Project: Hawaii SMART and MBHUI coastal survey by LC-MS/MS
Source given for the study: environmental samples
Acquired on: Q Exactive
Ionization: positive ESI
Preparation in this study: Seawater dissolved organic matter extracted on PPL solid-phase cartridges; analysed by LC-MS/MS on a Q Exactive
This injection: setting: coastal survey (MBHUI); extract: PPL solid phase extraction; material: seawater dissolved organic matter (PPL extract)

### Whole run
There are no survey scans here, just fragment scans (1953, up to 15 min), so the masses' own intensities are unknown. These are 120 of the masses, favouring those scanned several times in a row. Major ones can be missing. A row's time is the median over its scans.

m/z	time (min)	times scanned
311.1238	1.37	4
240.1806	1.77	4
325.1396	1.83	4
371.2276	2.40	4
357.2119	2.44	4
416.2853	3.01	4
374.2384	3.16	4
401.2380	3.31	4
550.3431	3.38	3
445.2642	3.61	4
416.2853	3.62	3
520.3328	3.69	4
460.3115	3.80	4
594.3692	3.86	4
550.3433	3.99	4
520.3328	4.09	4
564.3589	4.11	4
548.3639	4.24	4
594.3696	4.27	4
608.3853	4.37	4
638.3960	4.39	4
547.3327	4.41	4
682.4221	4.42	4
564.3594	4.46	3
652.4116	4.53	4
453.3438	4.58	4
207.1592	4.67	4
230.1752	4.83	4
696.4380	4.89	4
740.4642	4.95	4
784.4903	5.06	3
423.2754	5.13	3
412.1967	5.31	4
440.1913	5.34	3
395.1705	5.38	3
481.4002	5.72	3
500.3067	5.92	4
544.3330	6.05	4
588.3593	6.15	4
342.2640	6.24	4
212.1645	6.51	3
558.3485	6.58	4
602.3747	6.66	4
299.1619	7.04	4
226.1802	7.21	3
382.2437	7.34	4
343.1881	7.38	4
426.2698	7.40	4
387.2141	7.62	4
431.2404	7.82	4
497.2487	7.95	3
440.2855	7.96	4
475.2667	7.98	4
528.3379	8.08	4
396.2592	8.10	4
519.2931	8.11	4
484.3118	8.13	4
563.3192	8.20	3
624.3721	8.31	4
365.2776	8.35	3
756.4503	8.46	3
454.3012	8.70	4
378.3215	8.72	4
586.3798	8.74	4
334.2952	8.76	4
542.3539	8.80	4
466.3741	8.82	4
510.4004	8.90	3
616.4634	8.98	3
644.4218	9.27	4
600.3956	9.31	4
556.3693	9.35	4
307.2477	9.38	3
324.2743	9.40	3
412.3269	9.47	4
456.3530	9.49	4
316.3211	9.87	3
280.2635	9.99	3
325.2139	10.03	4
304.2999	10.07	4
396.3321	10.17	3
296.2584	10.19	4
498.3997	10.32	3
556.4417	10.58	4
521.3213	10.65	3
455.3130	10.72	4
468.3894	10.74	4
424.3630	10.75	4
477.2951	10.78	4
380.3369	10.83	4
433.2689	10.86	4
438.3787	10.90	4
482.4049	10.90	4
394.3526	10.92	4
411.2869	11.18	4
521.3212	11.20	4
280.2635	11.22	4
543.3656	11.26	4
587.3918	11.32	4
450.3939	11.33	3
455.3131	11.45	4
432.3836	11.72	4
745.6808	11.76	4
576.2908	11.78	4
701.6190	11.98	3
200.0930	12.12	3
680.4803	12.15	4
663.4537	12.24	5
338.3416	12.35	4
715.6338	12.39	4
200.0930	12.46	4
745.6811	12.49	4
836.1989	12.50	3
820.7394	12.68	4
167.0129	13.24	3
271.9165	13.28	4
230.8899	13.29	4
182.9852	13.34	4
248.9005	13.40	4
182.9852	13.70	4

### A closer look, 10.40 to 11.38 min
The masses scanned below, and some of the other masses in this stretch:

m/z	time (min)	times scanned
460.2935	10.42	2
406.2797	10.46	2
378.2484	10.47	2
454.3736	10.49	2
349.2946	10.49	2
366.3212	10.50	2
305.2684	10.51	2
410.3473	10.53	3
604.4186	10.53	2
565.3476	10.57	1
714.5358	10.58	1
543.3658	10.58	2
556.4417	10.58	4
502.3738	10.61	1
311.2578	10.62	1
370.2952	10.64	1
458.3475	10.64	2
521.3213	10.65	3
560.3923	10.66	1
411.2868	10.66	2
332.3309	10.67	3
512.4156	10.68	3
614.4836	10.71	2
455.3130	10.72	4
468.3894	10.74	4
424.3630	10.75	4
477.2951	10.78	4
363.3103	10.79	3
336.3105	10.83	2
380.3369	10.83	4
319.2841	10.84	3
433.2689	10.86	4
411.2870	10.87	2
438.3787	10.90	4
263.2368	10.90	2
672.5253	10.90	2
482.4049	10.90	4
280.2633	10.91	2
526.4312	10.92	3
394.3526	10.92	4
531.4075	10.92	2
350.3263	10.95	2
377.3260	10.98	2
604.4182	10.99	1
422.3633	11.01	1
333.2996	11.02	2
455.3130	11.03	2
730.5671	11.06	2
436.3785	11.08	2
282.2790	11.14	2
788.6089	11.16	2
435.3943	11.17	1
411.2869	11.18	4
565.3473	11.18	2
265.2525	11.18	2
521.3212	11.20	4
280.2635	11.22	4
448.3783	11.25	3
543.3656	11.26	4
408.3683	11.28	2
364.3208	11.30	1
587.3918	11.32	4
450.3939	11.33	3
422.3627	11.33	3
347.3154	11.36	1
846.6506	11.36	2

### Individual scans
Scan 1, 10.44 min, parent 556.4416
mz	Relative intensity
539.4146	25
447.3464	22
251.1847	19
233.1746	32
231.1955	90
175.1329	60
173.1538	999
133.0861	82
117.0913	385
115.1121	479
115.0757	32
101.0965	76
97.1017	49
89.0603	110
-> Ion C28H62NO9+, likely [M+NH4]+ of C28H58O9; structure open. Estimated probability 0.99. Class: Organooxygen compounds.
Peak formulas, by exact mass: m/z 89.0603 C4H9O2+; m/z 97.1017 C7H13+; m/z 101.0965 C6H13O+; m/z 115.1121 C7H15O+; m/z 117.0913 C6H13O2+; m/z 173.1538 C10H21O2+; m/z 175.1329 C9H19O3+; m/z 231.1955 C13H27O3+
Ranked candidates for C28H58O9 [M+NH4]+: CCCCOCC(C)OCC(C)OCC(C)OCC(C)OCC(C)OCC(C)OCC(C)OCC(C)O (0.26); CCCCOC(C)COC(C)COC(C)COC(C)COC(C)COC(C)COC(C)COC(C)CO (0.06); none of these (0.68)

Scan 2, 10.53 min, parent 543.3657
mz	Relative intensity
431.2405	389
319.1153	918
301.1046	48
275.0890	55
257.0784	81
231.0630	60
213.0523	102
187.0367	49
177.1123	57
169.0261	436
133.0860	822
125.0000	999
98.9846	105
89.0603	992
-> Ion C26H56O9P+, likely [M+H]+ of C26H55O9P; structure open. Estimated probability 0.98.
Peak formulas, by exact mass: m/z 89.0603 C4H9O2+; m/z 98.9846 H4O4P+; m/z 125.0000 C2H6O4P+; m/z 169.0261 C4H10O5P+; m/z 177.1123 C8H17O4+; m/z 187.0367 C4H12O6P+; m/z 213.0523 C6H14O6P+; m/z 231.0630 C6H16O7P+; m/z 257.0784 C8H18O7P+; m/z 275.0890 C8H20O8P+; m/z 319.1153 C10H24O9P+; m/z 431.2405 C18H40O9P+

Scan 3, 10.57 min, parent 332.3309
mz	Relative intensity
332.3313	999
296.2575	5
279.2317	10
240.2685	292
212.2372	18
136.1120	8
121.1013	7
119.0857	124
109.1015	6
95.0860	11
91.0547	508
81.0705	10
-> [M]+ of C23H42N: Benzyl-dimethyl-tetradecylammonium, CCCCCCCCCCCCCC[N+](C)(C)Cc1ccccc1, or an isomer much like it. Estimated probability 0.97.
Peak formulas, by exact mass: m/z 91.0547 C7H7+; m/z 119.0857 C9H11+; m/z 240.2685 C16H34N+ (C7H8 lost); m/z 332.3313 precursor

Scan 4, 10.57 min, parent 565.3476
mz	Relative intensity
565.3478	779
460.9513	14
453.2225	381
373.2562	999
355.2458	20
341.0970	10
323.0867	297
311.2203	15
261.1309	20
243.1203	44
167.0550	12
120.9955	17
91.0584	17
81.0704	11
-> Elutes with scan 2, and the two masses fit one molecule, C26H55O9P, as [M+H]+ there and [M+Na]+ here. So this ion is probably C26H55NaO9P+.
Peak formulas, by exact mass: m/z 243.1203 C10H20NaO5+; m/z 323.0867 C10H21NaO8P+; m/z 373.2562 C18H38NaO6+; m/z 453.2225 C18H39NaO9P+; m/z 565.3478 precursor

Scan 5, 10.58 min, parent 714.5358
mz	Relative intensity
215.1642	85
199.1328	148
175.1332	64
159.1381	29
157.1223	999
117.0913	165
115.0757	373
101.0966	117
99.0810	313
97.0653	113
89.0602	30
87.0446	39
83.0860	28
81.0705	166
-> Ion formula probably C36H76NO12+. Estimated probability 0.69.
Peak formulas, by exact mass: m/z 81.0705 C6H9+; m/z 97.0653 C6H9O+; m/z 99.0810 C6H11O+; m/z 101.0966 C6H13O+; m/z 115.0757 C6H11O2+; m/z 117.0913 C6H13O2+; m/z 157.1223 C9H17O2+; m/z 175.1332 C9H19O3+; m/z 199.1328 C11H19O3+; m/z 215.1642 C12H23O3+
Ranked candidates for C36H72O12 [M+NH4]+: C=CCOCC(C)OCC(C)OCC(C)OCC(C)OCC(C)OCC(C)OCC(C)OCC(C)OCC(C)OCC(C)OCC(C)O (in silico) (0.17); none of these (0.83)

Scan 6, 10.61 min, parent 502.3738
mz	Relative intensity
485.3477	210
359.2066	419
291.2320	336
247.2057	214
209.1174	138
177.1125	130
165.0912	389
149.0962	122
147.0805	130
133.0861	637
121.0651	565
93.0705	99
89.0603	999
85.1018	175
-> Composition C27H52NO7+; not identified further. Estimated probability 1.00.
Peak formulas, by exact mass: m/z 85.1018 C6H13+; m/z 93.0705 C7H9+; m/z 121.0651 C8H9O+; m/z 147.0805 C10H11O+; m/z 149.0962 C10H13O+; m/z 165.0912 C10H13O2+; m/z 209.1174 C12H17O3+; m/z 247.2057 C17H27O+; m/z 359.2066 C18H31O7+; m/z 485.3477 C27H49O7+ (NH3 lost)

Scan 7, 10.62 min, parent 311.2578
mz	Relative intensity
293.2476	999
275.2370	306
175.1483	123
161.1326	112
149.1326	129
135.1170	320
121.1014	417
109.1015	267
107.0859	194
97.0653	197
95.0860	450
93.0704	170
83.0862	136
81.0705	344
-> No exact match. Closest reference: FA 20:2 ([M+H]+ 309.2788), shifted by +1.9793 (+O -CH2). Formula C19H34O3, [M+H]+. Treat the relationship as a lead only.
Peak formulas, by exact mass: m/z 81.0705 C6H9+; m/z 83.0862 C6H11+; m/z 93.0704 C7H9+; m/z 95.0860 C7H11+; m/z 97.0653 C6H9O+; m/z 107.0859 C8H11+; m/z 109.1015 C8H13+; m/z 121.1014 C9H13+; m/z 135.1170 C10H15+; m/z 149.1326 C11H17+; m/z 161.1326 C12H17+; m/z 275.2370 C19H31O+ (2 H2O lost); m/z 293.2476 C19H33O2+ (H2O lost)

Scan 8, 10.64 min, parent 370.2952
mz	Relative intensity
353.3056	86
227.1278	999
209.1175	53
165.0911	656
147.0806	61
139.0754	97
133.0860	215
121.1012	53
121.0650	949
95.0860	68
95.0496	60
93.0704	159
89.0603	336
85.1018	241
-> Ion C21H40NO4+, likely [M+NH4]+ of C21H36O4; structure open. Estimated probability 0.98.
Peak formulas, by exact mass: m/z 85.1018 C6H13+; m/z 93.0704 C7H9+; m/z 95.0496 C6H7O+; m/z 95.0860 C7H11+; m/z 121.0650 C8H9O+; m/z 121.1012 C9H13+; m/z 139.0754 C8H11O2+; m/z 147.0806 C10H11O+; m/z 165.0911 C10H13O2+; m/z 227.1278 C12H19O4+
Ranked candidates for C21H36O4 [M+NH4]+: CCCCCCC(C)(C)c1ccc(OCCOCCOCCO)cc1 (0.29); none of these (0.71)

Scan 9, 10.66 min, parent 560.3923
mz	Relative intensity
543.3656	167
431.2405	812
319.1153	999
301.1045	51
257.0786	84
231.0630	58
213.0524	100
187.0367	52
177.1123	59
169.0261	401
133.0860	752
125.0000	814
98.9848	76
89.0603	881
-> Comes out with scan 2, and the two masses fit one molecule, C26H55O9P, as [M+H]+ there and [M+NH4]+ here. That would make the ion C26H59NO9P+.
Peak formulas, by exact mass: m/z 89.0603 C4H9O2+; m/z 98.9848 H4O4P+; m/z 125.0000 C2H6O4P+; m/z 169.0261 C4H10O5P+; m/z 177.1123 C8H17O4+; m/z 187.0367 C4H12O6P+; m/z 213.0524 C6H14O6P+; m/z 231.0630 C6H16O7P+; m/z 257.0786 C8H18O7P+; m/z 319.1153 C10H24O9P+; m/z 431.2405 C18H40O9P+; m/z 543.3656 C26H56O9P+ (NH3 lost)

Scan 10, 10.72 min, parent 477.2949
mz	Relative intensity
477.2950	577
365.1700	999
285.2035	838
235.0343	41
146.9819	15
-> Ion C22H47NaO7P+, likely [M+Na]+ of C22H47O7P; structure open. This ion alone may not settle the call. Estimated probability 0.85.
Peak formulas, by exact mass: m/z 235.0343 C6H13NaO6P+; m/z 365.1700 C14H31NaO7P+; m/z 477.2950 precursor

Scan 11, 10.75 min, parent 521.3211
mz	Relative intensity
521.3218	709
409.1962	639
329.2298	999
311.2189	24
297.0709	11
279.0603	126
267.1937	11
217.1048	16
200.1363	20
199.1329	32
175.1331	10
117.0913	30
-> Ion C24H51NaO8P+, likely [M+Na]+ of C24H51O8P; structure open. This scan alone may not settle the call. Estimated probability 0.77.
Peak formulas, by exact mass: m/z 329.2298 C16H34NaO5+; m/z 409.1962 C16H35NaO8P+; m/z 521.3218 precursor

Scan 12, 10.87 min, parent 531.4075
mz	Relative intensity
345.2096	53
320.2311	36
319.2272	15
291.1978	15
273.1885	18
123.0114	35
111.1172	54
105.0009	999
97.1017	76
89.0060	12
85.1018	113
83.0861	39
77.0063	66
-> Ion C30H59O5S+, likely [M+H]+ of C30H58O5S; structure open. Estimated probability 0.97.
Peak formulas, by exact mass: m/z 77.0063 C2H5OS+; m/z 85.1018 C6H13+; m/z 97.1017 C7H13+; m/z 105.0009 C3H5O2S+; m/z 111.1172 C8H15+; m/z 345.2096 C18H33O4S+
Ranked candidates for C30H58O5S [M+H]+: Didodecyl 3,3'-sulphinylbispropionate, CCCCCCCCCCCCOC(=O)CC[S+]([O-])CCC(=O)OCCCCCCCCCCCC (0.44); CCCCCCCCCCCCOC(=O)CCSCCC(=O)OCCCCCCC(O)CCCCC (0.04); CCCCCCCCCCCCOC(=O)CCSCC(O)C(=O)OCCCCCCCCCCCC (0.03); CCCCCCCCCCCCOC(=O)CCSCCC(=O)OCCCCCCCCCCCCO (in silico) (0.03); none of these (0.46)

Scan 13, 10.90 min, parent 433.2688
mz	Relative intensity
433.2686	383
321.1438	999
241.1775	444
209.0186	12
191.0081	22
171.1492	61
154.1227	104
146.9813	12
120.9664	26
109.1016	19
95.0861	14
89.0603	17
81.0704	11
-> Ion C20H43NaO6P+, likely [M+Na]+ of C20H43O6P; structure open. Estimated probability 0.99. Class: Organic phosphoric acids and derivatives.
Peak formulas, by exact mass: m/z 241.1775 C12H26NaO3+; m/z 321.1438 C12H27NaO6P+; m/z 433.2686 precursor
Ranked candidates for C20H43O6P [M+Na]+: bis[2-(2-ethylhexoxy)ethyl] hydrogen phosphate, CCCCC(CC)COCCOP(=O)(O)OCCOCC(CC)CCCC (0.11); none of these (0.89)

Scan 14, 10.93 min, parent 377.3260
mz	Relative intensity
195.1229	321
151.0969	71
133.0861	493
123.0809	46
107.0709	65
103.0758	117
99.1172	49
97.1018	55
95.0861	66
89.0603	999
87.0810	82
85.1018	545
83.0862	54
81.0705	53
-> Composition C21H45O5+; not identified further. Estimated probability 1.00. Class: Organooxygen compounds.
Peak formulas, by exact mass: m/z 81.0705 C6H9+; m/z 83.0862 C6H11+; m/z 85.1018 C6H13+; m/z 87.0810 C5H11O+; m/z 95.0861 C7H11+; m/z 97.1018 C7H13+; m/z 99.1172 C7H15+; m/z 103.0758 C5H11O2+; m/z 107.0709 C4H11O3+; m/z 123.0809 C8H11O+; m/z 151.0969 C6H15O4+; m/z 195.1229 C8H19O5+

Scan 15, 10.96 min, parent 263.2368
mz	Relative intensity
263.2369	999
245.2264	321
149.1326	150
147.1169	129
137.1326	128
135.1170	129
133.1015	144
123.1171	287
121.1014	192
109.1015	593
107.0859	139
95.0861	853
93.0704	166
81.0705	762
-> Composition C18H31O+; not identified further. Estimated probability 1.00. Class: Fatty Acyls.
Peak formulas, by exact mass: m/z 81.0705 C6H9+; m/z 93.0704 C7H9+; m/z 95.0861 C7H11+; m/z 107.0859 C8H11+; m/z 109.1015 C8H13+; m/z 121.1014 C9H13+; m/z 123.1171 C9H15+; m/z 135.1170 C10H15+; m/z 137.1326 C10H17+; m/z 147.1169 C11H15+; m/z 149.1326 C11H17+; m/z 245.2264 C18H29+ (H2O lost); m/z 263.2369 precursor

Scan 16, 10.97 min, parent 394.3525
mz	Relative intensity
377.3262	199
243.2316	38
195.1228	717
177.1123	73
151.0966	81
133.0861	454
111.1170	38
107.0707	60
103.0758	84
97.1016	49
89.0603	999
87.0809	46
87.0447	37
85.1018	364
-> Ion C21H48NO5+, likely [M+NH4]+ of C21H44O5; structure open. Estimated probability 0.98.
Peak formulas, by exact mass: m/z 85.1018 C6H13+; m/z 87.0809 C5H11O+; m/z 97.1016 C7H13+; m/z 103.0758 C5H11O2+; m/z 107.0707 C4H11O3+; m/z 151.0966 C6H15O4+; m/z 195.1228 C8H19O5+; m/z 377.3262 C21H45O5+ (NH3 lost)
Ranked candidates for C21H44O5 [M+NH4]+: 2-[2-[2-(2-tridecoxyethoxy)ethoxy]ethoxy]ethanol, CCCCCCCCCCCCCOCCOCCOCCOCCO (0.39); 2-[2-[2-[2-(11-methyldodecoxy)ethoxy]ethoxy]ethoxy]ethanol, CC(C)CCCCCCCCCCOCCOCCOCCOCCO (0.11); CCCCCCCCCC(C)CCOCCOCCOCCOCCO (in silico) (0.03); none of these (0.47)

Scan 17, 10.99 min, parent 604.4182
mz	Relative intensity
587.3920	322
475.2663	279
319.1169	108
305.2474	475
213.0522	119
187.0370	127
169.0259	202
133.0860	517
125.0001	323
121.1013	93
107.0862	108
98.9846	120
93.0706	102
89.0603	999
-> Small ions: 121.1013 C9H13+, 107.0862 C8H11+, 93.0706 C7H9+, 89.0603 C4H9O2+.

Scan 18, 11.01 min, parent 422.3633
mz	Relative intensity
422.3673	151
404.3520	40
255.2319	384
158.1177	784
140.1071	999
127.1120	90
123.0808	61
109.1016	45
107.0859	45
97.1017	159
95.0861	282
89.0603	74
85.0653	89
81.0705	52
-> Ion C26H48NO3+, likely [M+H]+ of C26H47NO3; structure open. Estimated probability 0.78.
Peak formulas, by exact mass: m/z 81.0705 C6H9+; m/z 85.0653 C5H9O+; m/z 95.0861 C7H11+; m/z 97.1017 C7H13+; m/z 107.0859 C8H11+; m/z 109.1016 C8H13+; m/z 123.0808 C8H11O+; m/z 127.1120 C8H15O+; m/z 140.1071 C8H14NO+; m/z 158.1177 C8H16NO2+; m/z 255.2319 C16H31O2+; m/z 422.3673 precursor

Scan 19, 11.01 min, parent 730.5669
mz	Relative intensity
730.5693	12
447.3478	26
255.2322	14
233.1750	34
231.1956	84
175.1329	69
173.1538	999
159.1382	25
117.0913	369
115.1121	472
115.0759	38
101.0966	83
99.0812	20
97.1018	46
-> Ion C37H80NO12+, likely [M+NH4]+ of C37H76O12; structure open. Estimated probability 0.91.
Peak formulas, by exact mass: m/z 97.1018 C7H13+; m/z 101.0966 C6H13O+; m/z 115.1121 C7H15O+; m/z 117.0913 C6H13O2+; m/z 173.1538 C10H21O2+; m/z 175.1329 C9H19O3+; m/z 231.1956 C13H27O3+; m/z 730.5693 precursor
Ranked candidates for C37H76O12 [M+NH4]+: CCCCOCC(C)OCC(C)OCC(C)OCC(C)OCC(C)OCC(C)OCC(C)OCC(C)OCC(C)OCC(C)OCC(C)O (0.38); CCCCOC(C)COC(C)COC(C)COC(C)COC(C)COC(C)COC(C)COC(C)COC(C)COC(C)COC(C)CO (0.13); CCCCOCCCOCCCOCCCOCCCOCCCOCCCOCCCOCCCOCCCOCCCOCCCO (0.03); none of these (0.46)

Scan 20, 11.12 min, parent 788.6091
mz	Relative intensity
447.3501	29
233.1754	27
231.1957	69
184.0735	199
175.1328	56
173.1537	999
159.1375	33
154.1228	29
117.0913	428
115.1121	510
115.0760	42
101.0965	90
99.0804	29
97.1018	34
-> Ion C40H86NO13+, likely [M+NH4]+ of C40H82O13; structure open. Estimated probability 0.88.
Peak formulas, by exact mass: m/z 101.0965 C6H13O+; m/z 115.0760 C6H11O2+; m/z 115.1121 C7H15O+; m/z 117.0913 C6H13O2+; m/z 173.1537 C10H21O2+; m/z 175.1328 C9H19O3+; m/z 231.1957 C13H27O3+
Ranked candidates for C40H82O13 [M+NH4]+: CCCCOCC(C)OCC(C)OCC(C)OCC(C)OCC(C)OCC(C)OCC(C)OCC(C)OCC(C)OCC(C)OCC(C)OCC(C)O (0.49); CCCCOC(C)COC(C)COC(C)COC(C)COC(C)COC(C)COC(C)COC(C)COC(C)COC(C)COC(C)COC(C)CO (0.15); none of these (0.36)

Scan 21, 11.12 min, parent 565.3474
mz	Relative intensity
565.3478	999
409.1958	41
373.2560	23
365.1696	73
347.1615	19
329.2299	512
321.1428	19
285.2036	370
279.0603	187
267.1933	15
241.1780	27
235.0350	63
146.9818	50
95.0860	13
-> Ion C26H55NaO9P+, likely [M+Na]+ of C26H55O9P; structure open. Estimated probability 0.76.
Peak formulas, by exact mass: m/z 146.9818 C2H5NaO4P+; m/z 235.0350 C6H13NaO6P+; m/z 241.1780 C12H26NaO3+; m/z 279.0603 C8H17NaO7P+; m/z 329.2299 C16H34NaO5+; m/z 373.2560 C18H38NaO6+; m/z 565.3478 precursor

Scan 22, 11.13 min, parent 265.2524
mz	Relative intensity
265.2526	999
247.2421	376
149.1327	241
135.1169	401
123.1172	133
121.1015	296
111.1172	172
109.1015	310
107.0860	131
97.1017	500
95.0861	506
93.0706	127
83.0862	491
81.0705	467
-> Composition C18H33O+; not identified further. Estimated probability 1.00.
Peak formulas, by exact mass: m/z 81.0705 C6H9+; m/z 83.0862 C6H11+; m/z 93.0706 C7H9+; m/z 95.0861 C7H11+; m/z 97.1017 C7H13+; m/z 107.0860 C8H11+; m/z 109.1015 C8H13+; m/z 111.1172 C8H15+; m/z 121.1015 C9H13+; m/z 123.1172 C9H15+; m/z 135.1169 C10H15+; m/z 149.1327 C11H17+; m/z 247.2421 C18H31+ (H2O lost); m/z 265.2526 precursor

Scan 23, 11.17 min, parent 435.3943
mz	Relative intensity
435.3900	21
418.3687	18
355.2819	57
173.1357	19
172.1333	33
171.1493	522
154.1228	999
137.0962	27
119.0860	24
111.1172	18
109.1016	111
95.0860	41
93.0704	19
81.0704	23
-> Composition C27H51N2O2+; not identified further. Estimated probability 1.00.
Peak formulas, by exact mass: m/z 95.0860 C7H11+; m/z 109.1016 C8H13+; m/z 154.1228 C9H16NO+; m/z 171.1493 C9H19N2O+

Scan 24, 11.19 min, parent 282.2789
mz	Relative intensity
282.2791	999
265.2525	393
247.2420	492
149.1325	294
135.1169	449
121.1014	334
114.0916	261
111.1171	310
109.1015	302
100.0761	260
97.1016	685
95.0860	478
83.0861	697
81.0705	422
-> Composition C18H36NO+; not identified further. Estimated probability 1.00.
Peak formulas, by exact mass: m/z 81.0705 C6H9+; m/z 83.0861 C6H11+; m/z 95.0860 C7H11+; m/z 97.1016 C7H13+; m/z 100.0761 C5H10NO+; m/z 109.1015 C8H13+; m/z 111.1171 C8H15+; m/z 114.0916 C6H12NO+; m/z 121.1014 C9H13+; m/z 135.1169 C10H15+; m/z 149.1325 C11H17+; m/z 247.2420 C18H31+ (H2O + NH3 lost); m/z 265.2525 C18H33O+ (NH3 lost); m/z 282.2791 precursor

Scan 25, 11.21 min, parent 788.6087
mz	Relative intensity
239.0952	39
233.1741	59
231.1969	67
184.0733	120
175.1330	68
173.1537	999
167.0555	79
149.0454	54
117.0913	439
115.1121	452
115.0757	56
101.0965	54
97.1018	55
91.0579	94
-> Ion C40H86NO13+, likely [M+NH4]+ of C40H82O13; structure open. Estimated probability 0.87.
Peak formulas, by exact mass: m/z 97.1018 C7H13+; m/z 101.0965 C6H13O+; m/z 115.0757 C6H11O2+; m/z 115.1121 C7H15O+; m/z 117.0913 C6H13O2+; m/z 149.0454 C5H9O5+; m/z 167.0555 C5H11O6+; m/z 173.1537 C10H21O2+; m/z 175.1330 C9H19O3+; m/z 231.1969 C13H27O3+
Ranked candidates for C40H82O13 [M+NH4]+: CCCCOCC(C)OCC(C)OCC(C)OCC(C)OCC(C)OCC(C)OCC(C)OCC(C)OCC(C)OCC(C)OCC(C)OCC(C)O (0.49); CCCCOC(C)COC(C)COC(C)COC(C)COC(C)COC(C)COC(C)COC(C)COC(C)COC(C)COC(C)COC(C)CO (0.15); none of these (0.36)

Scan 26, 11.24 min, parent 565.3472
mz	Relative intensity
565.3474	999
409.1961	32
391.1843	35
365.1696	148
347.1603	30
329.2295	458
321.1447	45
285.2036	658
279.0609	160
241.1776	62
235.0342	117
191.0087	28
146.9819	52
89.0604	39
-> Ion C26H55NaO9P+, likely [M+Na]+ of C26H55O9P; structure open.

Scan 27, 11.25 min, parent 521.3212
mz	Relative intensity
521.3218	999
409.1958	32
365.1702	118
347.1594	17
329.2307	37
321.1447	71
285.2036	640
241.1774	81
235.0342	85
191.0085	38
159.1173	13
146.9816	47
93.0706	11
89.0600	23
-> [M+Na]+ of C24H51O8P; a weak lead is bis[2-[2-(2-ethylhexoxy)ethoxy]ethyl] hydrogen phosphate, CCCCC(CC)COCCOCCOP(=O)(O)OCCOCCOCC(CC)CCCC or something close to it. Estimated probability 0.51. Class: Organic phosphoric acids and derivatives.
Peak formulas, by exact mass: m/z 146.9816 C2H5NaO4P+; m/z 191.0085 C4H9NaO5P+; m/z 235.0342 C6H13NaO6P+; m/z 241.1774 C12H26NaO3+; m/z 285.2036 C14H30NaO4+; m/z 321.1447 C12H27NaO6P+; m/z 329.2307 C16H34NaO5+; m/z 365.1702 C14H31NaO7P+; m/z 521.3218 precursor

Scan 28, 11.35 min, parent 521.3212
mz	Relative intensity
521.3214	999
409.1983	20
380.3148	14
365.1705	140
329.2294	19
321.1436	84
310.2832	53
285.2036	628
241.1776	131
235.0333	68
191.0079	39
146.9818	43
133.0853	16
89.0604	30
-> Composition C24H51NaO8P+; not identified further.

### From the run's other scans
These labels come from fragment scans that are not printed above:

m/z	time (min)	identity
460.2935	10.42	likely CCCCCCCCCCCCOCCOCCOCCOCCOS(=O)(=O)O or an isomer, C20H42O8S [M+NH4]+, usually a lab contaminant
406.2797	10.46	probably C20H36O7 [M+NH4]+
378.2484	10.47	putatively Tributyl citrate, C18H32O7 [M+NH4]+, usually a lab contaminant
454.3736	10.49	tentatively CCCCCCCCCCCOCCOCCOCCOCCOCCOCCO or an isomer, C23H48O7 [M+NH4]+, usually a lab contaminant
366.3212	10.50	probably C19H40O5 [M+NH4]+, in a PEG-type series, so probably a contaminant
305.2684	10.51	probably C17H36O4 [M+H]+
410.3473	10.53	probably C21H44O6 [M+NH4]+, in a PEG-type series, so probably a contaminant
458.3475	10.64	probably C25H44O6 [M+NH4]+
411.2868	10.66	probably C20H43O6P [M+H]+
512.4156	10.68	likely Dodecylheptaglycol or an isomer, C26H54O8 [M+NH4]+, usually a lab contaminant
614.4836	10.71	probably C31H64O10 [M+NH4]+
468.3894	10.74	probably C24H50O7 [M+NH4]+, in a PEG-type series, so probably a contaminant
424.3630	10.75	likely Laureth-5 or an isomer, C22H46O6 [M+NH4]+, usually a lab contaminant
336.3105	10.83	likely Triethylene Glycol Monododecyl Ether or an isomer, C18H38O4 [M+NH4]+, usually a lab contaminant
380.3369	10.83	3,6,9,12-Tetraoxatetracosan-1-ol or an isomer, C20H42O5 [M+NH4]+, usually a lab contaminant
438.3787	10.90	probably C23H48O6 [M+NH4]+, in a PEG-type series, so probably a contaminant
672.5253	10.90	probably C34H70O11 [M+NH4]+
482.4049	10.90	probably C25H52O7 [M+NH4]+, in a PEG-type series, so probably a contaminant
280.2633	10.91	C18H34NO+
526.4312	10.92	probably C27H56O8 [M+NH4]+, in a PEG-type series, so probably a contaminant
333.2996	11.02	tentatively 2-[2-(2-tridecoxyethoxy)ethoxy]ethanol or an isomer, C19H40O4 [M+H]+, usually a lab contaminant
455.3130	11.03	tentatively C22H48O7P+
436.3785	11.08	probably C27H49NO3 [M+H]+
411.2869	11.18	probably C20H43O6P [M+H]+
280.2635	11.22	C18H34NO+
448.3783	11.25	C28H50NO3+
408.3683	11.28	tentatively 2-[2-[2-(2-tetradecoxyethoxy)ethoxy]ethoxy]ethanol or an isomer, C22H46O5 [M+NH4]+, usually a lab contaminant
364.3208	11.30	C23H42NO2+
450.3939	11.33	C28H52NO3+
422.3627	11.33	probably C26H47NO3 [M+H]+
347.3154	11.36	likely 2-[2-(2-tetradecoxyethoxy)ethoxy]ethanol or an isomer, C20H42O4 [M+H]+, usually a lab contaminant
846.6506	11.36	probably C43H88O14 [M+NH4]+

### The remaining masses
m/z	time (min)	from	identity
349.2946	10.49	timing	probably [M+H]+ of the molecule that gives 366.3212 (C19H40O5), in a PEG-type series, so probably a contaminant
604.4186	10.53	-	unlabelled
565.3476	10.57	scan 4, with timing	probably [M+Na]+ of the molecule that gives 543.3658 (C26H55O9P)
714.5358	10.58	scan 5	tentatively C36H76NO12+
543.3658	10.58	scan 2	probably C26H55O9P [M+H]+
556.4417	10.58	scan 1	probably C28H58O9 [M+NH4]+, in a PEG-type series, so probably a contaminant
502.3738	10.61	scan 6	C27H52NO7+
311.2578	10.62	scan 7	probably C19H34O3 [M+H]+
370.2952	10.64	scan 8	probably C21H36O4 [M+NH4]+
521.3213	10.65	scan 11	probably C24H51O8P [M+Na]+, in a PEG-type series, so probably a contaminant
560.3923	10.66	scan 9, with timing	probably [M+NH4]+ of the molecule that gives 543.3658 (C26H55O9P)
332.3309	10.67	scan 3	Benzyl-dimethyl-tetradecylammonium or an isomer, C23H42N [M]+, usually a lab contaminant
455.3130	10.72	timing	probably [M+H]+ of the molecule that gives 477.2951 (C22H47O7P), in a PEG-type series, so probably a contaminant
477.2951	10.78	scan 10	probably C22H47O7P [M+Na]+, in a PEG-type series, so probably a contaminant
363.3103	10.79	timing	probably [M+H]+ of the molecule that gives 380.3369 (3,6,9,12-Tetraoxatetracosan-1-ol or an isomer), usually a lab contaminant
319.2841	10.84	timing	probably [M+H]+ of the molecule that gives 336.3105 (likely Triethylene Glycol Monododecyl Ether or an isomer), usually a lab contaminant
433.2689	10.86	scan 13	probably C20H43O6P [M+Na]+, in a PEG-type series, so probably a contaminant
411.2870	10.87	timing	probably [M+H]+ of the molecule that gives 433.2689 (C20H43O6P), in a PEG-type series, so probably a contaminant
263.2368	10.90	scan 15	C18H31O+
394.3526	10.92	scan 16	probably C21H44O5 [M+NH4]+, in a PEG-type series, so probably a contaminant
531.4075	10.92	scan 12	probably C30H58O5S [M+H]+
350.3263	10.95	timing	probably [M+NH4]+ of the molecule that gives 333.2996 (tentatively 2-[2-(2-tridecoxyethoxy)ethoxy]ethanol or an isomer), usually a lab contaminant
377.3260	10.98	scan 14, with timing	probably [M+H]+ of the molecule that gives 394.3526 (C21H44O5), in a PEG-type series, so probably a contaminant
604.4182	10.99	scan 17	unlabelled
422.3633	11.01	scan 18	probably C26H47NO3 [M+H]+
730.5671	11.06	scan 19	probably C37H76O12 [M+NH4]+
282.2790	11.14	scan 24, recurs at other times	C18H36NO+ (perhaps background, or a peak's tail)
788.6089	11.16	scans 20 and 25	probably C40H82O13 [M+NH4]+
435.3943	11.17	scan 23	C27H51N2O2+
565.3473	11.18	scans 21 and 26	probably C26H55O9P [M+Na]+, in a PEG-type series, so probably a contaminant
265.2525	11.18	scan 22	C18H33O+
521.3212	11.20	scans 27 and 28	tentatively bis[2-[2-(2-ethylhexoxy)ethoxy]ethyl] hydrogen phosphate or an isomer, C24H51O8P [M+Na]+, though it lies in a PEG-type series
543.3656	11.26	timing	probably [M+H]+ of the molecule that gives 565.3473 (C26H55O9P), in a PEG-type series, so probably a contaminant
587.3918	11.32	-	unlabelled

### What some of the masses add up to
- At 10.50 min, 2 masses probably come from one molecule, C19H40O5, in a PEG-type series, so probably a contaminant: 366.3212 [M+NH4]+ and 349.2946 [M+H]+.
- At 10.58 min, 3 masses probably come from one molecule, C26H55O9P: 543.3658 [M+H]+, 565.3476 [M+Na]+ and 560.3923 [M+NH4]+.
- At 10.78 min, 2 masses probably come from one molecule, C22H47O7P, in a PEG-type series, so probably a contaminant: 477.2951 [M+Na]+ and 455.3130 [M+H]+.
- At 10.83 min, 2 masses probably come from one molecule, likely Triethylene Glycol Monododecyl Ether or an isomer (C18H38O4), usually a lab contaminant: 336.3105 [M+NH4]+ and 319.2841 [M+H]+.
- At 10.83 min, 2 masses probably come from one molecule, 3,6,9,12-Tetraoxatetracosan-1-ol or an isomer (C20H42O5), usually a lab contaminant: 380.3369 [M+NH4]+ and 363.3103 [M+H]+.
- At 10.86 min, 2 masses probably come from one molecule, C20H43O6P, in a PEG-type series, so probably a contaminant: 433.2689 [M+Na]+ and 411.2870 [M+H]+.
- At 10.92 min, 2 masses probably come from one molecule, C21H44O5, in a PEG-type series, so probably a contaminant: 394.3526 [M+NH4]+ and 377.3260 [M+H]+.
- At 11.02 min, 2 masses probably come from one molecule, tentatively 2-[2-(2-tridecoxyethoxy)ethoxy]ethanol or an isomer (C19H40O4), usually a lab contaminant: 333.2996 [M+H]+ and 350.3263 [M+NH4]+.
- At 11.18 min, 2 masses probably come from one molecule, C26H55O9P, in a PEG-type series, so probably a contaminant: 565.3473 [M+Na]+ and 543.3656 [M+H]+.